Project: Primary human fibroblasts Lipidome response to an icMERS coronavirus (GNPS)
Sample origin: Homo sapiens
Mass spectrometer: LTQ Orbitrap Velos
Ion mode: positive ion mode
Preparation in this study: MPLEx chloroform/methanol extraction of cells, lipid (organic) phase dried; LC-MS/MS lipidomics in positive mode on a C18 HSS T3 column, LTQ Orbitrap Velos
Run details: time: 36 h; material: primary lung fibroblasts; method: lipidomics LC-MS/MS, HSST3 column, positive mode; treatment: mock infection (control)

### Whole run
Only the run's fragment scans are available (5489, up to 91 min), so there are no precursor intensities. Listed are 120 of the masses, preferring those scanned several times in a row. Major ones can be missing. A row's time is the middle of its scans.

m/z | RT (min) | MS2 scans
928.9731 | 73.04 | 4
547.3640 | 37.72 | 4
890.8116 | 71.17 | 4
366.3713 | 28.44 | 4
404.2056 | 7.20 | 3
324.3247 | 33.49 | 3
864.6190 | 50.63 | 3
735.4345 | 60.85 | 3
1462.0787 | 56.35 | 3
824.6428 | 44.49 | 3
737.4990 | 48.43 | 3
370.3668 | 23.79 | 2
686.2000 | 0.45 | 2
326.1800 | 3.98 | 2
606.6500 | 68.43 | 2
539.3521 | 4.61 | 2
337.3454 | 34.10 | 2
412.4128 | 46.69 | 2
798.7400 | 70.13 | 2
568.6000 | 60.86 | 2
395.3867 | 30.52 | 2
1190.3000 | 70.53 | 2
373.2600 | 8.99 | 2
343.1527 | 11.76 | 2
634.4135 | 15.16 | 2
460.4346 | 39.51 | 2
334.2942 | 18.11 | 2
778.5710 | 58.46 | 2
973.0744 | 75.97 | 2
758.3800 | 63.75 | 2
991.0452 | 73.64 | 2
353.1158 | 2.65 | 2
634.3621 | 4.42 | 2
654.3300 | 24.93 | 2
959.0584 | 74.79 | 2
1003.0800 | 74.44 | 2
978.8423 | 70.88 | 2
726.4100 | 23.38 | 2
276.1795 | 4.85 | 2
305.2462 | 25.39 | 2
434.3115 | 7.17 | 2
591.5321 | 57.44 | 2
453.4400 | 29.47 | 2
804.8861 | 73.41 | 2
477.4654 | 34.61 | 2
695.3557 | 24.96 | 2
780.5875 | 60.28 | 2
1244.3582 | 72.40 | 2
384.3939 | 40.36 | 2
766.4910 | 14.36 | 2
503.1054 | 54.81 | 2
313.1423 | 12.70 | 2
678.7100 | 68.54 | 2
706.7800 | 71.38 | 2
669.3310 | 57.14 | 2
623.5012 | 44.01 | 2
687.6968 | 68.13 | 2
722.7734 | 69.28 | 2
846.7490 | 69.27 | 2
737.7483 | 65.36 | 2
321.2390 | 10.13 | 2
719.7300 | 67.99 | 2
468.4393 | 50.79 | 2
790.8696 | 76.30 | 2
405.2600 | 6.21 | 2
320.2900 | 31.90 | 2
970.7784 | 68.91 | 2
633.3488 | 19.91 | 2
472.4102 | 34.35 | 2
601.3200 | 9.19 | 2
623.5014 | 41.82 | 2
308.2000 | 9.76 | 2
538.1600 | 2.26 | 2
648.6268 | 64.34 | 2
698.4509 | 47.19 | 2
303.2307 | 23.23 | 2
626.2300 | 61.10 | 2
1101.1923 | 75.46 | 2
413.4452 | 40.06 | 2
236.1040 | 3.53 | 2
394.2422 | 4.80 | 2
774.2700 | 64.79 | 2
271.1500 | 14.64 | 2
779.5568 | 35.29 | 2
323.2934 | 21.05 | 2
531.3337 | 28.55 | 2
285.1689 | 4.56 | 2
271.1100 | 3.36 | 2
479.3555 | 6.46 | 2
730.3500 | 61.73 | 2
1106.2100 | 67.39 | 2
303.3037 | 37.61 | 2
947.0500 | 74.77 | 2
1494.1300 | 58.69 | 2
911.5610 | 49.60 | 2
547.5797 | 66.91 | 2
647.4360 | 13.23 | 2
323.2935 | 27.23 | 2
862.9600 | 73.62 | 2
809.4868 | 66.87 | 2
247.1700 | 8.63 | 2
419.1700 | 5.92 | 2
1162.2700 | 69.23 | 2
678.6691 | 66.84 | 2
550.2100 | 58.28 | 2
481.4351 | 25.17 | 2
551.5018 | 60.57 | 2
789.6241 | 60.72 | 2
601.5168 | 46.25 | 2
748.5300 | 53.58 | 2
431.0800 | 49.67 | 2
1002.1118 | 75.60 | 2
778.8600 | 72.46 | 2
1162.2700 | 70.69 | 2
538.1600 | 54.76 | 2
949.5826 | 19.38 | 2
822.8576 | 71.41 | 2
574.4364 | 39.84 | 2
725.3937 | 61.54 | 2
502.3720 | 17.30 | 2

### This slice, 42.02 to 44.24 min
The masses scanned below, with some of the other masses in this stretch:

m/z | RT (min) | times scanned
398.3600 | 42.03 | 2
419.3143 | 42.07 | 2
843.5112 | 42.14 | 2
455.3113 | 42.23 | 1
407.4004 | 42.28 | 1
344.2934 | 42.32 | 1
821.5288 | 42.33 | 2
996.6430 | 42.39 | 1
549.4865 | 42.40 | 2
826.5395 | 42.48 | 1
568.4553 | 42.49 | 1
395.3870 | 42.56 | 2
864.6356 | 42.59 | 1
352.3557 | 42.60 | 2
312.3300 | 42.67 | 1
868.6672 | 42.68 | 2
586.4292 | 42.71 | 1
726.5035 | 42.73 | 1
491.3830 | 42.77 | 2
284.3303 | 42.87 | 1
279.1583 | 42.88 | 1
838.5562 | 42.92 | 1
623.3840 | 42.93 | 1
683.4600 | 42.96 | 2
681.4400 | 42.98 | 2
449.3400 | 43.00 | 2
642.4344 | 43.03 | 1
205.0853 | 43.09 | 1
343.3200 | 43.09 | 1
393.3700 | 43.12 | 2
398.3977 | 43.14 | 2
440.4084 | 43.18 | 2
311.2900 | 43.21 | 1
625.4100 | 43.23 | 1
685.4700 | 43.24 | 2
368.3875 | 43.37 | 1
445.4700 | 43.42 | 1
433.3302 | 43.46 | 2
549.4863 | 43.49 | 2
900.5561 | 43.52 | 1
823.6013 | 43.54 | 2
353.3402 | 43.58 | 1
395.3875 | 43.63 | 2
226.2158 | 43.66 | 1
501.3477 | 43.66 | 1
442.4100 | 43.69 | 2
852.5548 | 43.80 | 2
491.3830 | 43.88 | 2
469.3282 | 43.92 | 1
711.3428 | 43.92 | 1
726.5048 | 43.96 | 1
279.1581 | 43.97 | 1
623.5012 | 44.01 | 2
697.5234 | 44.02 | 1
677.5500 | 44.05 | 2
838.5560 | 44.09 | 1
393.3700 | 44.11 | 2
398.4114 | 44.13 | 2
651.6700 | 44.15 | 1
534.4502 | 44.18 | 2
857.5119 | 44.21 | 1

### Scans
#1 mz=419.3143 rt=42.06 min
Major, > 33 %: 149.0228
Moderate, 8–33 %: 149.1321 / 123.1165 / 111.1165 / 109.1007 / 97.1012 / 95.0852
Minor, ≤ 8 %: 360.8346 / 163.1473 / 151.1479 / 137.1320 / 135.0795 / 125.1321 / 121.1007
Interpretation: Ion C26H43O4+, likely [M+H]+ of C26H42O4; structure open. Class: Benzene and substituted derivatives.
Candidates for C26H42O4 [M+H]+, with the chance of each: Diisononyl phthalate, CC(C)CCCCCCOC(=O)c1ccccc1C(=O)OCCCCCCC(C)C (24%); 2-(16-methylheptadecoxycarbonyl)benzoic acid, CC(C)CCCCCCCCCCCCCCCOC(=O)c1ccccc1C(=O)O (7%); 2-octadecoxycarbonylbenzoic acid, CCCCCCCCCCCCCCCCCCOC(=O)c1ccccc1C(=O)O (6%); Octyl decyl phthalate, CCCCCCCCCCOC(=O)c1ccccc1C(=O)OCCCCCCCC (4%); bis(2,3-dimethylheptan-2-yl) benzene-1,2-dicarboxylate, CCCCC(C)C(C)(C)OC(=O)c1ccccc1C(=O)OC(C)(C)C(C)CCCC (3%); not listed (56%)
Peak assignments: 163.1473 C12H19+; 151.1479 C11H19+; 149.1321 C11H17+; 149.0228 C8H5O3+; 137.1320 C10H17+; 135.0795 C9H11O+; 125.1321 C9H17+; 123.1165 C9H15+; 121.1007 C9H13+; 111.1165 C8H15+; 109.1007 C8H13+; 97.1012 C7H13+; 95.0852 C7H11+

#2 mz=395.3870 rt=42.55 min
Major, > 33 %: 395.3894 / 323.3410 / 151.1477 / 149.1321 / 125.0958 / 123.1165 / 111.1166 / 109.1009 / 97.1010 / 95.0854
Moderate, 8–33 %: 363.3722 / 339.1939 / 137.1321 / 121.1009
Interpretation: Ion C26H51O2+, likely [M+H]+ of C26H50O2; structure open.
Peak assignments: 395.3894 C26H51O2+ (precursor); 151.1477 C11H19+; 149.1321 C11H17+; 137.1321 C10H17+; 125.0958 C8H13O+; 123.1165 C9H15+; 121.1009 C9H13+; 111.1166 C8H15+; 109.1009 C8H13+; 97.1010 C7H13+; 95.0854 C7H11+

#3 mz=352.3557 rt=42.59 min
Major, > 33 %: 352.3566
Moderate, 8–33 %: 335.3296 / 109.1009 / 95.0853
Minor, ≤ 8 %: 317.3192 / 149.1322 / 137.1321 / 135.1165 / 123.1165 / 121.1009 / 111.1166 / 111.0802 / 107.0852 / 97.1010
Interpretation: The ion is C23H46NO+.
Peak assignments: 352.3566 C23H46NO+ (precursor); 335.3296 C23H43O+ (NH3 lost); 317.3192 C23H41+ (H2O + NH3 lost); 149.1322 C11H17+; 137.1321 C10H17+; 135.1165 C10H15+; 123.1165 C9H15+; 121.1009 C9H13+; 111.1166 C8H15+; 111.0802 C7H11O+; 109.1009 C8H13+; 107.0852 C8H11+; 97.1010 C7H13+; 95.0853 C7H11+

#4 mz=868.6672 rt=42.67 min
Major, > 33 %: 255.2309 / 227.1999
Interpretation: Ion C46H94NO13+, likely [M+NH4]+ of C46H90O13; structure open. Class: Glycerolipids.
Candidates for C46H90O13 [M+NH4]+, with the chance of each: CCCCCCCCCCCCCC(=O)OCCOCCOCCOCCOCCOCCOCCOCCOCCOCCOC(=O)CCCCCCCCCCC (in silico) (22%); not listed (78%)
Peak assignments: 255.2309 C16H31O2+; 227.1999 C14H27O2+

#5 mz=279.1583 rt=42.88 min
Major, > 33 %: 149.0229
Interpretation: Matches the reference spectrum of Dibutyl phthalate. Formula C16H22O4, ion [M+H]+, structure CCCCOC(=O)c1ccccc1C(=O)OCCCC. Stereochemistry is not determined.
Peak assignments: 149.0229 C8H5O3+ (C8H18O lost)

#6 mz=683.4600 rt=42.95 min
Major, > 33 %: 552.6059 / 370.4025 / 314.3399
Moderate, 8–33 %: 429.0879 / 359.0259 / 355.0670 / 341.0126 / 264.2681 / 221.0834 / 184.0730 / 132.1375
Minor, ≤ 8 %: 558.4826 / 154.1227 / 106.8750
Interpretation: The ion is C40H63N2O7+. Another ion of the same compound would help confirm this.
Peak assignments: 370.4025 C24H52NO+; 314.3399 C20H44NO+; 264.2681 C18H34N+; 154.1227 C9H16NO+; 132.1375 C7H18NO+

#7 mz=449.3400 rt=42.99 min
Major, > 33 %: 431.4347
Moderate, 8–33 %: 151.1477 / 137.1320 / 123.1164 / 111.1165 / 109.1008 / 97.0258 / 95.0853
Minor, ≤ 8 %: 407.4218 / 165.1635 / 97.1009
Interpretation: By mass alone: 165.1635 C12H21+, 151.1477 C11H19+, 137.1320 C10H17+, 123.1164 C9H15+, 111.1165 C8H15+, 109.1008 C8H13+, 97.1009 C7H13+, 95.0853 C7H11+. No confident formula. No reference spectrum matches.

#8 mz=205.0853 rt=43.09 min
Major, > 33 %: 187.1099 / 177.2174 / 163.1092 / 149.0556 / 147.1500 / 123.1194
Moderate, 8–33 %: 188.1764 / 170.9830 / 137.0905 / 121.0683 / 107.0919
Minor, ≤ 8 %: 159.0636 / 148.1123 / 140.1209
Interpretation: Ion formula probably C12H13O3+. A better scan would help confirm this. Much of the strong signal is not assigned to this ion.

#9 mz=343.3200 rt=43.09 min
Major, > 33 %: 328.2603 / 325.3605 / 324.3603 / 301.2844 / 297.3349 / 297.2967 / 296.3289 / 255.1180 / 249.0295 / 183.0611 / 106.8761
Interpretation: Ion formula probably C21H43O3+. A better scan would help confirm this.

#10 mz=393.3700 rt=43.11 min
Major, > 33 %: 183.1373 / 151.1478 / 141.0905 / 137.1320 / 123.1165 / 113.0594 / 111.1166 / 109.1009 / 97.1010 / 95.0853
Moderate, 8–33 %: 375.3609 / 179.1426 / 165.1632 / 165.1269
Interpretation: Ion formula probably C26H49O2+.
Peak assignments: 375.3609 C26H47O+ (H2O lost); 183.1373 C11H19O2+; 179.1426 C12H19O+; 165.1632 C12H21+; 165.1269 C11H17O+; 151.1478 C11H19+; 141.0905 C8H13O2+; 137.1320 C10H17+; 123.1165 C9H15+; 113.0594 C6H9O2+; 111.1166 C8H15+; 109.1009 C8H13+; 97.1010 C7H13+; 95.0853 C7H11+

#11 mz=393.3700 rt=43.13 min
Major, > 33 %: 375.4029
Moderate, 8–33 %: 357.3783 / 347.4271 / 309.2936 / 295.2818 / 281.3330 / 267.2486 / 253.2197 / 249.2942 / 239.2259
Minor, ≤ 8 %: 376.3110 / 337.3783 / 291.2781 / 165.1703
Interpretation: Ion formula probably C26H49O2+. A better scan would help confirm this. Much of the strong signal is not assigned to this ion.

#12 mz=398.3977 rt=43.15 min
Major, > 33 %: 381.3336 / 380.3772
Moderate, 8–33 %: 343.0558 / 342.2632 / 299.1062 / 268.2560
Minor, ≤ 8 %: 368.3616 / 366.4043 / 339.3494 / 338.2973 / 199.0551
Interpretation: Ion formula probably C25H52NO2+. Much of the strong signal is not assigned to this ion.

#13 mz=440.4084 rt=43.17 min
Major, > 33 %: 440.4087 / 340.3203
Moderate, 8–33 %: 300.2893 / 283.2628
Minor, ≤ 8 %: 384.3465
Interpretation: Ion C27H54NO3+, likely [M+H]+ of C27H53NO3; structure open.
Candidates for C27H53NO3 [M+H]+, with the chance of each: CCCCCCCCCCCCCCCC(=O)OCCN1C(C)(C)CC(O)CC1(C)C (in silico) (20%); not listed (80%)
Peak assignments: 440.4087 C27H54NO3+ (precursor); 384.3465 C23H46NO3+ (C4H8 lost); 340.3203 C21H42NO2+ (C6H12O lost); 300.2893 C18H38NO2+ (C9H16O lost); 283.2628 C18H35O2+ (C9H19NO lost)

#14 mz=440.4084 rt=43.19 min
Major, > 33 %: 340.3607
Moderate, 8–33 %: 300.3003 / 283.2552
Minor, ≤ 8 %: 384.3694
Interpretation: The ion is C27H54NO3+. A better scan would help confirm this.

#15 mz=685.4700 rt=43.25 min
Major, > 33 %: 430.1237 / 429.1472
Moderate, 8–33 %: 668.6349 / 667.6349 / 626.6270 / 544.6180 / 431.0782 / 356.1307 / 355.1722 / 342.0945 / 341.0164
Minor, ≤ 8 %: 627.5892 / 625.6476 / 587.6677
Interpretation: Reads as siloxane background ion. A better scan would help confirm this.

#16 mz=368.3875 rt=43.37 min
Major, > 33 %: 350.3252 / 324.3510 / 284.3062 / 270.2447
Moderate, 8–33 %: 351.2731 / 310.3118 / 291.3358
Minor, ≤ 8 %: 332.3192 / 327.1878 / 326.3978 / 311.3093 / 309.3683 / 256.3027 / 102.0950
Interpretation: Ion formula probably C24H50NO+. A better scan would help confirm this.

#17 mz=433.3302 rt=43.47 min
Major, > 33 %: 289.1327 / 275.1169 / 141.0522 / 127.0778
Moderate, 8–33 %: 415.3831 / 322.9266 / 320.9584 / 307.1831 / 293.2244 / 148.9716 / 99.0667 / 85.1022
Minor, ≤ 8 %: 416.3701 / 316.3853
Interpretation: Ion formula probably C27H45O4+. This spectrum alone may not be enough to confirm it. Much of the strong signal is not assigned to this ion.

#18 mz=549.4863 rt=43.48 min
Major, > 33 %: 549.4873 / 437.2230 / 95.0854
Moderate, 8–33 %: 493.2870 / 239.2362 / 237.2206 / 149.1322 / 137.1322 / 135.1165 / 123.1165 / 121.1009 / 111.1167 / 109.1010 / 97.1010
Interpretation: The ion is C35H65O4+. A better scan would help confirm this.
Peak assignments: 549.4873 C35H65O4+ (precursor); 239.2362 C16H31O+; 237.2206 C16H29O+; 149.1322 C11H17+; 137.1322 C10H17+; 135.1165 C10H15+; 123.1165 C9H15+; 121.1009 C9H13+; 111.1167 C8H15+; 109.1010 C8H13+; 97.1010 C7H13+; 95.0854 C7H11+

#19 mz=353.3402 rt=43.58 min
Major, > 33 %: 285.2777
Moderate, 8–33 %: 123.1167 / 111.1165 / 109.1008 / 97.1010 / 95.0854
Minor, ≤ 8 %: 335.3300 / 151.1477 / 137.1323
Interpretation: Ion C23H45O2+, likely [M+H]+ of C23H44O2; structure open.
Peak assignments: 335.3300 C23H43O+ (H2O lost); 285.2777 C18H37O2+ (C5H8 lost); 151.1477 C11H19+; 137.1323 C10H17+; 123.1167 C9H15+; 111.1165 C8H15+; 109.1008 C8H13+; 97.1010 C7H13+; 95.0854 C7H11+

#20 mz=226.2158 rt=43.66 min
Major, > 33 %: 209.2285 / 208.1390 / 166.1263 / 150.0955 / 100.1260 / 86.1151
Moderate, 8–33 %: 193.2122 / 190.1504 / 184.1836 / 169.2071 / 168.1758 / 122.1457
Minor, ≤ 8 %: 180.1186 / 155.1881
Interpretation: Ion formula probably C14H28NO+. A better scan would help confirm this. Much of the strong signal is not assigned to this ion.

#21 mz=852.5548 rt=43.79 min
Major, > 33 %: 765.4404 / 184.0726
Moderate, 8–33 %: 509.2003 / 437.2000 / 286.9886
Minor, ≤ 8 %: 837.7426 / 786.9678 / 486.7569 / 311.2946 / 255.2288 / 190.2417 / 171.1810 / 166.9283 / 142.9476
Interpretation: [M+H]+ of PC 42:11, C50H78NO8P (rule-based lipid annotation).
Peak assignments: 311.2946 C20H39O2+; 184.0726 C5H15NO4P+

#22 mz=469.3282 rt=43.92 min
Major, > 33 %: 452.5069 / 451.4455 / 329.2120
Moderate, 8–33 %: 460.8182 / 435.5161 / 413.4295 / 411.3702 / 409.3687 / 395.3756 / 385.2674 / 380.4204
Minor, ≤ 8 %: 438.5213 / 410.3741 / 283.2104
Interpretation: Ion formula probably C30H45O4+.

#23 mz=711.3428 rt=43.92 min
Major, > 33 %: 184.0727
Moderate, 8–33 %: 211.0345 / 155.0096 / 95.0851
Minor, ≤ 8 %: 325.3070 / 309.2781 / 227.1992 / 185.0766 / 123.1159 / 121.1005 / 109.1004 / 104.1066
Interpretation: By mass alone: 123.1159 C9H15+, 121.1005 C9H13+, 109.1004 C8H13+, 104.1066 C5H14NO+, 95.0851 C7H11+. No confident formula. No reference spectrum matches.

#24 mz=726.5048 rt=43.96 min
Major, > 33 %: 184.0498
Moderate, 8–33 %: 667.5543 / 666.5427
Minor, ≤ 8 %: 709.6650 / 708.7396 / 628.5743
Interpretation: Ion formula probably C40H73NO8P+. Class: Glycerophospholipids.

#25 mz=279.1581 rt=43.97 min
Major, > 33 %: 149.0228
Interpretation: C16H22O4, [M+H]+: Dibutyl phthalate or an isomer (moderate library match). CCCCOC(=O)c1ccccc1C(=O)OCCCC. Class: Benzene and substituted derivatives.
Peak assignments: 149.0228 C8H5O3+ (C8H18O lost)

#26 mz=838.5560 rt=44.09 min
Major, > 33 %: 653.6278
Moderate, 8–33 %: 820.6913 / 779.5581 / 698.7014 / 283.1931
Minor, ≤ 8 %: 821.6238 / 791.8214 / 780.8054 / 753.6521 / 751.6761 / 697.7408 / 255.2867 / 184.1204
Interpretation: Ion formula probably C46H81NO10P+.

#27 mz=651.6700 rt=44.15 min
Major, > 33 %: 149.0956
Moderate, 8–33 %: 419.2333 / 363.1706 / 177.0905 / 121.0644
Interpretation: Ion formula probably C42H87N2O2+.
Peak assignments: 149.0956 C10H13O+; 121.0644 C8H9O+

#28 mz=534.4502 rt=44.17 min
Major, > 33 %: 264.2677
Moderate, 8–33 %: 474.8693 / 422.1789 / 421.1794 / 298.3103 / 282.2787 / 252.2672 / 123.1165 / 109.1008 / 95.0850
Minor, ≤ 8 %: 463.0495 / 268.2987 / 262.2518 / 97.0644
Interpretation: Ion formula probably C33H60NO4+.
Candidates for C33H59NO4 [M+H]+, with the chance of each: CCCCCCCCCCCCCCC(O)C(O)C(CO)NC(=O)CCCCCCCCc1ccccc1 (in silico) (11%); not listed (89%)
Peak assignments: 298.3103 C19H40NO+; 282.2787 C18H36NO+; 268.2987 C18H38N+; 264.2677 C18H34N+; 262.2518 C18H32N+; 252.2672 C17H34N+; 123.1165 C9H15+; 109.1008 C8H13+; 97.0644 C6H9O+; 95.0850 C7H11+

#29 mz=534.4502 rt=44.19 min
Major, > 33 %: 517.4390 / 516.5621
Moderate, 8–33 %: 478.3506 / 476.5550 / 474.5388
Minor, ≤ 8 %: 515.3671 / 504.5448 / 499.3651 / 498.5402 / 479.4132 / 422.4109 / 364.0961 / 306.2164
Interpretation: Ion formula probably C33H60NO4+. A better scan would help confirm this. Much of the strong signal is not assigned to this ion.

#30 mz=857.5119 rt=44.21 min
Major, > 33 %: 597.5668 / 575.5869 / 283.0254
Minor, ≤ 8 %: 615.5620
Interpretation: Ion formula probably C43H79NaO13P+.

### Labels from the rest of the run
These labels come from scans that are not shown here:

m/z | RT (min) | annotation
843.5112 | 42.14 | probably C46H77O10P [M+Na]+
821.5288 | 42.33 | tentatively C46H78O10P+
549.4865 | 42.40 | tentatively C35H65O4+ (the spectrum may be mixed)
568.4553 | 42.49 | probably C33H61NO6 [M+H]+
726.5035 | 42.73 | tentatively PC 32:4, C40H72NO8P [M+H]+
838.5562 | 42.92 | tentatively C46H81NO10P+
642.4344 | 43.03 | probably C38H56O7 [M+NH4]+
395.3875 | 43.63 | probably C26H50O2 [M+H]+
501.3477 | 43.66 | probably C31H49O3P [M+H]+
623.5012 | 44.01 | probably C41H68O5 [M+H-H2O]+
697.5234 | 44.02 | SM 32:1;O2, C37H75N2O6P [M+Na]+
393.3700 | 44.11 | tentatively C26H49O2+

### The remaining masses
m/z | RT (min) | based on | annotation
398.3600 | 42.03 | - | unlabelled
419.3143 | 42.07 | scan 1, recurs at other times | probably C26H42O4 [M+H]+ (perhaps background, or a peak's tail)
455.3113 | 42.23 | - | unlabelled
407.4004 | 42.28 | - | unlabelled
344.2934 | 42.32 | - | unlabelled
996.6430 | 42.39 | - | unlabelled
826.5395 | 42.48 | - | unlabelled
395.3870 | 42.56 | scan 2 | probably C26H50O2 [M+H]+
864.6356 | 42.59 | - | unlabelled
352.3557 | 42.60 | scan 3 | C23H46NO+
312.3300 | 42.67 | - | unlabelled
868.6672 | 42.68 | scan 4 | probably C46H90O13 [M+NH4]+
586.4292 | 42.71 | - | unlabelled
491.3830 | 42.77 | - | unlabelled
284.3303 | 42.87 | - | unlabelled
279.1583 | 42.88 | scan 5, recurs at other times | putatively Dibutyl phthalate or an isomer, C16H22O4 [M+H]+, usually a lab contaminant (perhaps background, or a peak's tail)
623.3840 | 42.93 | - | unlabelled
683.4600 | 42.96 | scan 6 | probably C40H63N2O7+
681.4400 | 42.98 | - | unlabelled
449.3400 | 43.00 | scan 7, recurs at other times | unlabelled (perhaps background, or a peak's tail)
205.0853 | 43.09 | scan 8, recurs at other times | tentatively C12H13O3+ (the spectrum may be mixed) (perhaps background, or a peak's tail)
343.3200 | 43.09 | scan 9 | tentatively C21H43O3+
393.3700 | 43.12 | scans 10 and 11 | tentatively C26H49O2+
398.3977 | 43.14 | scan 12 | tentatively C25H52NO2+ (the spectrum may be mixed)
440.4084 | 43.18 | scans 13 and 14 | probably C27H53NO3 [M+H]+
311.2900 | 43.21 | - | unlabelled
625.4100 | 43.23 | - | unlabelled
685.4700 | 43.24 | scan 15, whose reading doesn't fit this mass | unlabelled
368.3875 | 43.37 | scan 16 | tentatively C24H50NO+
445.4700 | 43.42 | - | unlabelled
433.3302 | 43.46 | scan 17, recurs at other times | tentatively C27H45O4+ (the spectrum may be mixed) (perhaps background, or a peak's tail)
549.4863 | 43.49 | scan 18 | probably C35H65O4+
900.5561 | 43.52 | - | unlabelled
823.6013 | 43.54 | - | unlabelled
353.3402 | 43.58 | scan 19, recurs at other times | probably C23H44O2 [M+H]+ (perhaps background, or a peak's tail)
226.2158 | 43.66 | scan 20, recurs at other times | tentatively C14H28NO+ (the spectrum may be mixed) (perhaps background, or a peak's tail)
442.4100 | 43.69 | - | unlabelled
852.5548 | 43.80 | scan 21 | PC 42:11, C50H78NO8P [M+H]+
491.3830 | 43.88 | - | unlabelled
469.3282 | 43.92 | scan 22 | tentatively C30H45O4+
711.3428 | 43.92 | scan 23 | unlabelled
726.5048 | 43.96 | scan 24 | tentatively C40H73NO8P+
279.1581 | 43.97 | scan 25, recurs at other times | tentatively Dibutyl phthalate or an isomer, C16H22O4 [M+H]+, usually a lab contaminant (perhaps background, or a peak's tail)
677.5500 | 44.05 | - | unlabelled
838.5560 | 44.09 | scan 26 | tentatively C46H81NO10P+
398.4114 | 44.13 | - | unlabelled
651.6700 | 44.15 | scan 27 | tentatively C42H87N2O2+
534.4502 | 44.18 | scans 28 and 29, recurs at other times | tentatively C33H60NO4+ (perhaps background, or a peak's tail)
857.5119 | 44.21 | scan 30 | tentatively C43H79NaO13P+